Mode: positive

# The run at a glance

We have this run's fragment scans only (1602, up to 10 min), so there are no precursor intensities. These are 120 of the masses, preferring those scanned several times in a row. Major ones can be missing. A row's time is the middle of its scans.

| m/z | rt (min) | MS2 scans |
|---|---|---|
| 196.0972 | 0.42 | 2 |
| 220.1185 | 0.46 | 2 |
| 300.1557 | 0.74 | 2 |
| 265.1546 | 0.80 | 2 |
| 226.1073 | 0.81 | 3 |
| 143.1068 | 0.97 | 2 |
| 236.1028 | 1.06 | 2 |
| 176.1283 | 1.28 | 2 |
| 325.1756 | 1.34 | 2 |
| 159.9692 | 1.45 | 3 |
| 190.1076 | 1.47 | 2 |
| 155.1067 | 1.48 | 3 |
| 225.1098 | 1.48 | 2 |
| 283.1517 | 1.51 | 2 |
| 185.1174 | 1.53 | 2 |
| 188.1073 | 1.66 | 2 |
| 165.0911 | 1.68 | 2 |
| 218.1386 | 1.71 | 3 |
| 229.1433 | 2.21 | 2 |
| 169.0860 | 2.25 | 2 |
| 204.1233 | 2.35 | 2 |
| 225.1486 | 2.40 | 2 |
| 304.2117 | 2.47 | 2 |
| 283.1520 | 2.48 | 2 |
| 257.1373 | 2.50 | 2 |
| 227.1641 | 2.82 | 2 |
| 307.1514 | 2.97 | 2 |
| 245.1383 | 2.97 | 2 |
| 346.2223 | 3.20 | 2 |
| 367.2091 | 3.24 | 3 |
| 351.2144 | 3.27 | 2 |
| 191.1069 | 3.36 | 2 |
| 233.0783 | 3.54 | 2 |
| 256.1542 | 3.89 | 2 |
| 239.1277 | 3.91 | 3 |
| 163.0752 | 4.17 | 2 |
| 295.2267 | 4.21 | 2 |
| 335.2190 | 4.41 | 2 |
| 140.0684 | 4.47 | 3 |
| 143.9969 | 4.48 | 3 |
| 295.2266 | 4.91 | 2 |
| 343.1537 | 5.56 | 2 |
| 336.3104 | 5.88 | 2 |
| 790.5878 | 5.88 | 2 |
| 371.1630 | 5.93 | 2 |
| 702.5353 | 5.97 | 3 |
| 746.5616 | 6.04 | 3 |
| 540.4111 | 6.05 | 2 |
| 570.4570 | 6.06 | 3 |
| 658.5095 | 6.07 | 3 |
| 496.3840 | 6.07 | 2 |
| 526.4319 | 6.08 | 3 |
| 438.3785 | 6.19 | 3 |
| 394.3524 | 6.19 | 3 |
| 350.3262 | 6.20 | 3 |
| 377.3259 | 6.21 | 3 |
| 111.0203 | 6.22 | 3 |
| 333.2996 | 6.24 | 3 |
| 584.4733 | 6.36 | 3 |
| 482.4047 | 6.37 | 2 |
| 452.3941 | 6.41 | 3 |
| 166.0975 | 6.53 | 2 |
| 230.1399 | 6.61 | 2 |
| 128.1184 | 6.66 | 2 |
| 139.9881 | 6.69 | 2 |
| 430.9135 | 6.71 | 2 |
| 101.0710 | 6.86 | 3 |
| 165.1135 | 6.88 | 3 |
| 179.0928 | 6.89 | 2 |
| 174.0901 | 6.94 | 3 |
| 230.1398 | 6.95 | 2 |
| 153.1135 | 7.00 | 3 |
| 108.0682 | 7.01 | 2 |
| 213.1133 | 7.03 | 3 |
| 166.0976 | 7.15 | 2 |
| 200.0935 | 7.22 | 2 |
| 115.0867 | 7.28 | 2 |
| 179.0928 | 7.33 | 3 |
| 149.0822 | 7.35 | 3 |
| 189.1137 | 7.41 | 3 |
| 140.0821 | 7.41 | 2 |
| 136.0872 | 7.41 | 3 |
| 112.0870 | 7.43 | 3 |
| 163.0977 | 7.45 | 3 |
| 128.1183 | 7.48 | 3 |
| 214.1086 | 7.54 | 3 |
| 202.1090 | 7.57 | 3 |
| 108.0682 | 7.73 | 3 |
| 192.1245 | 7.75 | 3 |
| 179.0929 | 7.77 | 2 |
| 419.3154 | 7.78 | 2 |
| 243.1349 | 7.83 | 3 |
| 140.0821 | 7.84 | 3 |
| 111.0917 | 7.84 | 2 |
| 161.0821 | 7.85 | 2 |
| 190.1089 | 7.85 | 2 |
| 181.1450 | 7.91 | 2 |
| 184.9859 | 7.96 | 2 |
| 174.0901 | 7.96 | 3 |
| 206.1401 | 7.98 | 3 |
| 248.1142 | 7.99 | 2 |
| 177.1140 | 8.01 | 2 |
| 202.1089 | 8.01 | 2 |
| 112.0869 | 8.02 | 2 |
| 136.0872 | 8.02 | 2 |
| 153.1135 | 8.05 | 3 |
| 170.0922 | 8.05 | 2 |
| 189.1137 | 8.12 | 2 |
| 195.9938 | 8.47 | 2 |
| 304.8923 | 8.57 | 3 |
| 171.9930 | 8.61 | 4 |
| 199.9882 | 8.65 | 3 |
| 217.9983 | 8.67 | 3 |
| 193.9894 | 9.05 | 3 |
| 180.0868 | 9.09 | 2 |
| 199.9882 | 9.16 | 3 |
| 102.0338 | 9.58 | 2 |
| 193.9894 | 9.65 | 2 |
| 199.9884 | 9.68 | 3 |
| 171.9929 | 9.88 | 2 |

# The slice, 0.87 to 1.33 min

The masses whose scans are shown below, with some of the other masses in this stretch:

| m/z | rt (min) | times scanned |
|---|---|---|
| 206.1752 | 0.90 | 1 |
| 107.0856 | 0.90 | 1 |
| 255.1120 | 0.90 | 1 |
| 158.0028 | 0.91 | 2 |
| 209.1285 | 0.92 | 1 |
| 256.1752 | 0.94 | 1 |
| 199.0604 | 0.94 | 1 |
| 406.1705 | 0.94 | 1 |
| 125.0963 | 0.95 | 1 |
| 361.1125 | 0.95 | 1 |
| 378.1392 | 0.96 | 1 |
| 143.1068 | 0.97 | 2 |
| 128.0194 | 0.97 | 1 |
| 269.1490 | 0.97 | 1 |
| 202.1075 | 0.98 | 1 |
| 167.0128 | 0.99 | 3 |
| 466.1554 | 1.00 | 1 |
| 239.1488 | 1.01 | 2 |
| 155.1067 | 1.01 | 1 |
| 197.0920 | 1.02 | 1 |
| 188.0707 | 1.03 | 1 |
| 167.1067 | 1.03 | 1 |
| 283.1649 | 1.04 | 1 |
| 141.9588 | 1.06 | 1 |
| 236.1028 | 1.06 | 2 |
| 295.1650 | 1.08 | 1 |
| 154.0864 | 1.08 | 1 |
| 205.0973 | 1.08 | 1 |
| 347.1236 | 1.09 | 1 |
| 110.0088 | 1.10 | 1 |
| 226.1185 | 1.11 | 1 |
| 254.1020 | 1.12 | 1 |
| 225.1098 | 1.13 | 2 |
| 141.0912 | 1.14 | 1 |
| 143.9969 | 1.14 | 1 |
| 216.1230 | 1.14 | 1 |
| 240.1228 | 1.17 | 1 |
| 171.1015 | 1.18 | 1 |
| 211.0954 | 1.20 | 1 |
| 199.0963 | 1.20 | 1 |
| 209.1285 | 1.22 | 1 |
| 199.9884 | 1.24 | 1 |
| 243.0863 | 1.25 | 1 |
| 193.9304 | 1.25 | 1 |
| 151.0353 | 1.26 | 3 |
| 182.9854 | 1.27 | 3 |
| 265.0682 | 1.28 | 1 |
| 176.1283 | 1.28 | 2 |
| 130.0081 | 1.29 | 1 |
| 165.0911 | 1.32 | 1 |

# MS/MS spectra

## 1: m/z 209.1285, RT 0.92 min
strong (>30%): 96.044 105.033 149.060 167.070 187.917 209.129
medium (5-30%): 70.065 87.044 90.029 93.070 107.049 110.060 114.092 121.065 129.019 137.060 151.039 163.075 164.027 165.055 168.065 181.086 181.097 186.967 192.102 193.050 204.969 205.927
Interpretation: Ion formula probably C11H17N2O2+.
Annotated peaks:
209.129 C11H17N2O2+ (precursor)
192.102 C11H14NO2+ (NH3 lost)
181.097 C9H13N2O2+ (C2H4 lost)
163.075 C10H11O2+ (CH6N2 lost)
149.060 C9H9O2+ (C2H8N2 lost)
137.060 C8H9O2+ (C3H8N2 lost)
121.065 C8H9O+ (C3H8N2O lost)
114.092 C6H12NO+ (C5H5NO lost)
110.060 C6H8NO+ (C5H9NO lost)
107.049 C7H7O+
105.033 C7H5O+
96.044 C5H6NO+
93.070 C7H9+
87.044 C4H7O2+
70.065 C4H8N+

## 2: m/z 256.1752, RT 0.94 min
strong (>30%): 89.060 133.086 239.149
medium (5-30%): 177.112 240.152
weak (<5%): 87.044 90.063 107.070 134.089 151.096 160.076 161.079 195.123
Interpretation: C10H22O6, seen as [M+NH4]+; assigned to pentaethylene glycol, OCCOCCOCCOCCOCCO. Class: Organooxygen compounds.
Annotated peaks:
239.149 C10H23O6+ (NH3 lost)
177.112 C8H17O4+
151.096 C6H15O4+
133.086 C6H13O3+
89.060 C4H9O2+
Possible structures for C10H22O6 [M+NH4]+ (probability):
pentaethylene glycol, OCCOCCOCCOCCOCCO 0.91
not listed 0.09

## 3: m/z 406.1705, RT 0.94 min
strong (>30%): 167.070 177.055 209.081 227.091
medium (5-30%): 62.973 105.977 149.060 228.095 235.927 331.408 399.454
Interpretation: Likely formula C17H24O10 ([M+NH4]+, ion C17H28NO10+). Class: Organooxygen compounds.
Annotated peaks:
227.091 C11H15O5+
209.081 C11H13O4+
177.055 C10H9O3+
167.070 C9H11O3+
149.060 C9H9O2+
Possible structures for C17H24O10 [M+NH4]+ (probability):
COc1cc(CCC(=O)O)cc(OC)c1OC1OC(CO)C(O)C(O)C1O (in silico) 0.16
COc1cc(CCC(=O)OC2OC(CO)C(O)C(O)C2O)cc(OC)c1O (in silico) 0.03
not listed 0.81

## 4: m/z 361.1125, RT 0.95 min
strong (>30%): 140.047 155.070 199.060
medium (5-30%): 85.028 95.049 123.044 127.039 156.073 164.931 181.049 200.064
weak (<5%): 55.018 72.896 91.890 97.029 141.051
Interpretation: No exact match. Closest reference: 1-O-(3,4,5-Trimethoxybenzoyl)-b-D-glucopyranoside, COc1cc(C(=O)OC2OC(CO)C(O)C(O)C2O)cc(OC)c1OC ([M+H]+ 375.1286), shifted by -14.0157 (-CH2). Ion C15H21O10+, neutral C15H20O10. The formula is firmer than the structure.
Annotated peaks:
199.060 C9H11O5+
181.049 C9H9O4+
155.070 C8H11O3+
140.047 C7H8O3+•
123.044 C7H7O2+
97.029 C5H5O2+
95.049 C6H7O+

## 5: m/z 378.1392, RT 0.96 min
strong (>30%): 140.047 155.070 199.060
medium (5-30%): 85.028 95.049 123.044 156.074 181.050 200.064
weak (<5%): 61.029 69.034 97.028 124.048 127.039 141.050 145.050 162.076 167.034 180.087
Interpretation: Appears at about the same time as scan 4, and together they fit one molecule, C15H20O10, as [M+H]+ there and [M+NH4]+ here. Glucosyringic acid, COc1cc(C(=O)O)cc(OC)c1OC1OC(CO)C(O)C(O)C1O or a close isomer (C15H20O10, [M+NH4]+). Class: Tannins.
Annotated peaks:
199.060 C9H11O5+
181.050 C9H9O4+
180.087 C6H14NO5+
155.070 C8H11O3+
140.047 C7H8O3+•
123.044 C7H7O2+
95.049 C6H7O+
85.028 C4H5O2+
Possible structures for C15H20O10 [M+NH4]+ (probability):
Glucosyringic acid, COc1cc(C(=O)O)cc(OC)c1OC1OC(CO)C(O)C(O)C1O 0.40
Benzoic acid + 1O, 2MeO, O-Hex, COc1cc(C(=O)OC2OC(CO)C(O)C(O)C2O)cc(OC)c1O 0.12
not listed 0.48

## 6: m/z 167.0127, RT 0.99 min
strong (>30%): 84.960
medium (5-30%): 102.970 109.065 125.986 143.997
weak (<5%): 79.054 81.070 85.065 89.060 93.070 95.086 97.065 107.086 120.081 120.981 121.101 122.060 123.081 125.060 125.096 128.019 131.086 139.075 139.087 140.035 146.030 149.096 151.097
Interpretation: Likely inorganic or metal-containing ion.

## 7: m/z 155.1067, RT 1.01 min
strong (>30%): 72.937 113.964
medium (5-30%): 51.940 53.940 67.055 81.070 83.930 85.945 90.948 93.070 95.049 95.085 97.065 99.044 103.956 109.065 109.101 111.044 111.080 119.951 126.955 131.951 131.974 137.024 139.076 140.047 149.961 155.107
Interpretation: Likely formula C9H14O2 ([M+H]+, ion C9H15O2+). Much of the strong signal is not assigned to this ion.

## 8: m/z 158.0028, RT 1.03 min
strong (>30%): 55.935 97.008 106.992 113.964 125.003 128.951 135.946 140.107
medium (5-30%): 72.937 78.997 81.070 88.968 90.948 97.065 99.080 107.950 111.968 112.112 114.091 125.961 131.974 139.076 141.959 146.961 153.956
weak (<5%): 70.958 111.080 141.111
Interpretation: Probably not a sample metabolite as such: iron adduct ion, FeC5H10O2+.

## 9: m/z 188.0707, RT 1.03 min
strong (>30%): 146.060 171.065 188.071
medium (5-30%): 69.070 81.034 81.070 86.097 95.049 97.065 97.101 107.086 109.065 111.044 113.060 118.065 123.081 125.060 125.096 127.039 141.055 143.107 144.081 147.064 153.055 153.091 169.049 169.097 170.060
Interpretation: Composition C11H10NO2+; not identified further.
Annotated peaks:
188.071 C11H10NO2+ (precursor)
170.060 C11H8NO+ (H2O lost)
146.060 C9H8NO+ (C2H2O lost)
144.081 C10H10N+ (CO2 lost)
118.065 C8H8N+ (C3H2O2 lost)
111.044 C6H7O2+ (C5H3N lost)
95.049 C6H7O+ (C5H3NO lost)
81.034 C5H5O+

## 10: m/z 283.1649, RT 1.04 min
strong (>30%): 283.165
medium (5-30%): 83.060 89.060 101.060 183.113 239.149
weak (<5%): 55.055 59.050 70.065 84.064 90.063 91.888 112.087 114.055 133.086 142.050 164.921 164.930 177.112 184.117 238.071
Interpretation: Ion formula probably C14H23N2O4+. This ion alone may not settle the call.
Annotated peaks:
283.165 C14H23N2O4+ (precursor)
183.113 C9H15N2O2+
142.050 C6H8NO3+
101.060 C5H9O2+
83.060 C4H7N2+
70.065 C4H8N+
59.050 C3H7O+
55.055 C4H7+

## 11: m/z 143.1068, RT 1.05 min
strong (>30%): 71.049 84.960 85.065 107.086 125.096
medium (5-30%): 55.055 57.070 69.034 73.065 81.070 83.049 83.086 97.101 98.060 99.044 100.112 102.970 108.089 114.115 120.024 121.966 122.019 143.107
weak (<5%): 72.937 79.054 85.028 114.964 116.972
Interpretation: Likely formula C8H14O2 ([M+H]+, ion C8H15O2+).
Annotated peaks:
143.107 C8H15O2+ (precursor)
125.096 C8H13O+ (H2O lost)
107.086 C8H11+ (2 H2O lost)
99.044 C5H7O2+ (C3H8 lost)
97.101 C7H13+ (CH2O2 lost)
85.065 C5H9O+ (C3H6O lost)
85.028 C4H5O2+ (C4H10 lost)
83.086 C6H11+ (C2H4O2 lost)
83.049 C5H7O+ (C3H8O lost)
81.070 C6H9+ (C2H6O2 lost)
79.054 C6H7+
73.065 C4H9O+ (C4H6O lost)
71.049 C4H7O+ (C4H8O lost)
69.034 C4H5O+ (C4H10O lost)
57.070 C4H9+ (C4H6O2 lost)
55.055 C4H7+ (C4H8O2 lost)

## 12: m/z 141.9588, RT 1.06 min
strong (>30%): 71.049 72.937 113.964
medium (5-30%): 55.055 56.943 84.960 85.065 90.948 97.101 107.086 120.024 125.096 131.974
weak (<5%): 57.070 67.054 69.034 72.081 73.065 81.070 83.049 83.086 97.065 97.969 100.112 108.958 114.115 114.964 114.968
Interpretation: Probably not a sample metabolite as such: iron adduct ion, FeC3H4NO2+.

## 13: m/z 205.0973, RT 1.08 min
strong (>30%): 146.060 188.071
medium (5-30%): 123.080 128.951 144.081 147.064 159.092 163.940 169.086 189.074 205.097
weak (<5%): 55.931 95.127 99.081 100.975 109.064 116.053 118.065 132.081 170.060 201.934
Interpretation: [M+H]+, C11H12N2O2, NC(Cc1c[nH]c2ccccc12)C(=O)O, Tryptophan [level 2] Ambiguous: O=C(O)CNCc1c[nH]c2ccccc12 fits too. Class: Organoheterocyclic compounds / Indoles and derivatives.
Annotated peaks:
205.097 C11H13N2O2+ (precursor)
188.071 C11H10NO2+ (NH3 lost)
170.060 C11H8NO+ (H2O + NH3 lost)
159.092 C10H11N2+ (CH2O2 lost)
146.060 C9H8NO+ (C2H5NO lost)
144.081 C10H10N+ (CH3NO2 lost)
132.081 C9H10N+ (C2H3NO2 lost)
118.065 C8H8N+ (C3H5NO2 lost)

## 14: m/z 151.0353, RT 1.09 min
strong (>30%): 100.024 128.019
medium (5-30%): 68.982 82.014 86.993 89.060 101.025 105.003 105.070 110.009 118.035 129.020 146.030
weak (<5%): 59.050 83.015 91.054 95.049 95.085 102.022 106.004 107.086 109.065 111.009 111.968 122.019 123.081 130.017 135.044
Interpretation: Probably not a sample metabolite as such: magnesium adduct ion, MgC5H7N2O2+.

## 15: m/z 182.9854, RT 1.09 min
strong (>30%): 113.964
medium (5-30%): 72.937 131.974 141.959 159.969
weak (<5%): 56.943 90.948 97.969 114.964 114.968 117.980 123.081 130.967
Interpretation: Likely inorganic or metal-containing ion.

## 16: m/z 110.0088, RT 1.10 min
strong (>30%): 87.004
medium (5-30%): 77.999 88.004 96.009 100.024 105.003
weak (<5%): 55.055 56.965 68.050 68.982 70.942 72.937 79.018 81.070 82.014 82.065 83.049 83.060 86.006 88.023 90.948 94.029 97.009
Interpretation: Probably not a sample metabolite as such: magnesium adduct ion, MgC3H4NO2+.

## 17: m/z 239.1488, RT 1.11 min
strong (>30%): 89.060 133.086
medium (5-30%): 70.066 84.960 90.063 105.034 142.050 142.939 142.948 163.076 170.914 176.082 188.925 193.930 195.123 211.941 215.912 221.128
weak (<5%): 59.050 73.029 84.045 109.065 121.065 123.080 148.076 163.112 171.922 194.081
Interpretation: Comes out with scan 2, and the two masses fit one molecule, C10H22O6, as [M+NH4]+ there and [M+H]+ here. Tentatively pentaethylene glycol, OCCOCCOCCOCCOCCO or a related isomer (C10H22O6, [M+H]+). Class: Organooxygen compounds.
Annotated peaks:
195.123 C8H19O5+ (C2H4O lost)
133.086 C6H13O3+
123.080 C8H11O+
121.065 C8H9O+
109.065 C7H9O+
105.034 C7H5O+
89.060 C4H9O2+
Possible structures for C10H22O6 [M+H]+ (probability):
pentaethylene glycol, OCCOCCOCCOCCOCCO 0.43
not listed 0.57

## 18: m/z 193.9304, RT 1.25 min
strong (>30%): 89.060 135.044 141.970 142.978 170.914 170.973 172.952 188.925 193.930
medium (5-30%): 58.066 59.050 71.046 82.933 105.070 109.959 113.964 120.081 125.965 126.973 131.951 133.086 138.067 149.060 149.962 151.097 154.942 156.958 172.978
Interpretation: Likely inorganic or metal-containing ion.

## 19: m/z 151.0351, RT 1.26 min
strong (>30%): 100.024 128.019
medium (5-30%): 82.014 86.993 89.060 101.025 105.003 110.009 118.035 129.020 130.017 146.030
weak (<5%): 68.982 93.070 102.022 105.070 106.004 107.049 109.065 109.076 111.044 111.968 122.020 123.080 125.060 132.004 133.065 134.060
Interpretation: Probably not a sample metabolite as such: magnesium adduct ion, MgC5H7N2O2+.

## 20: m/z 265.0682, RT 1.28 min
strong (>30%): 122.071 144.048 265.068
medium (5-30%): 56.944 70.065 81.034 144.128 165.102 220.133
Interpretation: Composition C11H14NaO6+; not identified further. This ion alone may not settle the call.

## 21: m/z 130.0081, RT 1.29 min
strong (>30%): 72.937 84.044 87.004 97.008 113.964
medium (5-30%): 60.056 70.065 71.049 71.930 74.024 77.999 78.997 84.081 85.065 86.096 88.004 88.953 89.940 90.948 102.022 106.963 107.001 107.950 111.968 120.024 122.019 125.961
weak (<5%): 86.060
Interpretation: Not annotated.

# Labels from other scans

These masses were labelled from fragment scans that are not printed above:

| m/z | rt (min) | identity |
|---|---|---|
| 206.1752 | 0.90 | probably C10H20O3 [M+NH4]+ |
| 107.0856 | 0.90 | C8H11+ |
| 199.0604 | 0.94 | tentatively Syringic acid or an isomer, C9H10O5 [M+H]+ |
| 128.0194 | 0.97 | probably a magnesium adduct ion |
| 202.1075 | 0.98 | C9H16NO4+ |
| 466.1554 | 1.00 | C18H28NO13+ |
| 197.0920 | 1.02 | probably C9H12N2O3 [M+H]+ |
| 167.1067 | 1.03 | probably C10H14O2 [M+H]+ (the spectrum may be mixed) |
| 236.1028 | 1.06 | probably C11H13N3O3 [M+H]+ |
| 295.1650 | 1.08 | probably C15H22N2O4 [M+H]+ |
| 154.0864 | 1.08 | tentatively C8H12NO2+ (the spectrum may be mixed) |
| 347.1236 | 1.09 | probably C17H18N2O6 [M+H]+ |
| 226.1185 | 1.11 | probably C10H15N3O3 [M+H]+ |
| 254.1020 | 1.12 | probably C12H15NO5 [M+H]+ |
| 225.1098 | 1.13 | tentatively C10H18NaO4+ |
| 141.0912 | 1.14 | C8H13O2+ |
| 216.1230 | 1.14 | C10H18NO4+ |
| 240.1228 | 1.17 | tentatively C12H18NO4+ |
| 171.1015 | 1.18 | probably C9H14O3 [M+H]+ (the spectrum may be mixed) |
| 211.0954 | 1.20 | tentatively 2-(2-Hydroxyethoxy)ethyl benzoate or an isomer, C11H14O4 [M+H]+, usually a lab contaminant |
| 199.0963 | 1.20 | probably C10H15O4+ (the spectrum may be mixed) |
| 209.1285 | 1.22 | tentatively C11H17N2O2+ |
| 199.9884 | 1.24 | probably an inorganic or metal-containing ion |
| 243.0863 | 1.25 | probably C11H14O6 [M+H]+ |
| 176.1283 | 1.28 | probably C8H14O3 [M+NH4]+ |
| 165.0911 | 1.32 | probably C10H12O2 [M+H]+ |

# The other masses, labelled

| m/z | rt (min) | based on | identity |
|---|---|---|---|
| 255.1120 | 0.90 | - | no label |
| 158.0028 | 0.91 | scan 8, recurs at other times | probably an iron adduct ion (perhaps background, or a peak's tail) |
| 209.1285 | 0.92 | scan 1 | tentatively C11H17N2O2+ |
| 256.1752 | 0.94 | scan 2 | pentaethylene glycol, C10H22O6 [M+NH4]+, usually a lab contaminant |
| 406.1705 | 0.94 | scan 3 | probably C17H24O10 [M+NH4]+ |
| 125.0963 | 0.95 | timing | probably [M+H-H2O]+ of the molecule that gives 143.1068 (C8H14O2) |
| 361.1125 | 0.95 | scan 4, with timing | probably [M+H]+ of the molecule that gives 378.1392 (Glucosyringic acid or an isomer) |
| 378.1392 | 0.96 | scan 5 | Glucosyringic acid or an isomer, C15H20O10 [M+NH4]+ |
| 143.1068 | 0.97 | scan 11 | probably C8H14O2 [M+H]+ |
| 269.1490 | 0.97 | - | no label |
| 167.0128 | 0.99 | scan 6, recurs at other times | probably an inorganic or metal-containing ion (perhaps background, or a peak's tail) |
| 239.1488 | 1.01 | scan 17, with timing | probably [M+H]+ of the molecule that gives 256.1752 (pentaethylene glycol), usually a lab contaminant |
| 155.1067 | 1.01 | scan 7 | probably C9H14O2 [M+H]+ (the spectrum may be mixed) |
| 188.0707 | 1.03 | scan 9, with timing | probably [M+H-NH3]+ of the molecule that gives 205.0973 (putatively Tryptophan or an isomer) |
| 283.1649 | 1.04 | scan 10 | tentatively C14H23N2O4+ |
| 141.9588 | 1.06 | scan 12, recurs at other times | probably an iron adduct ion (perhaps background, or a peak's tail) |
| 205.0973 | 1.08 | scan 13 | putatively Tryptophan or an isomer, C11H12N2O2 [M+H]+ |
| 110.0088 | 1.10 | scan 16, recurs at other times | probably a magnesium adduct ion (perhaps background, or a peak's tail) |
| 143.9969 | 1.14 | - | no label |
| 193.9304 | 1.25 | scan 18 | probably an inorganic or metal-containing ion |
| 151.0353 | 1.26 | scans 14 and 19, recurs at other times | probably a magnesium adduct ion (perhaps background, or a peak's tail) |
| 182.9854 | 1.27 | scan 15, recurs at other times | probably an inorganic or metal-containing ion (perhaps background, or a peak's tail) |
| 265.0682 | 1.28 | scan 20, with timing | probably [M+Na]+ of the molecule that gives 243.0863 (C11H14O6) |
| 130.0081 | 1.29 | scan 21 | no label |

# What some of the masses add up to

- At 0.94 min, 2 masses probably come from one molecule, pentaethylene glycol (C10H22O6), usually a lab contaminant: 256.1752 [M+NH4]+ and 239.1488 [M+H]+.
- At 0.96 min, 2 masses probably come from one molecule, Glucosyringic acid or an isomer (C15H20O10): 378.1392 [M+NH4]+ and 361.1125 [M+H]+.
- At 0.97 min, 2 masses probably come from one molecule, C8H14O2: 143.1068 [M+H]+ and 125.0963 [M+H-H2O]+.
- At 1.08 min, 2 masses probably come from one molecule, putatively Tryptophan or an isomer (C11H12N2O2): 205.0973 [M+H]+ and 188.0707 [M+H-NH3]+.
- At 1.25 min, 2 masses probably come from one molecule, C11H14O6: 243.0863 [M+H]+ and 265.0682 [M+Na]+.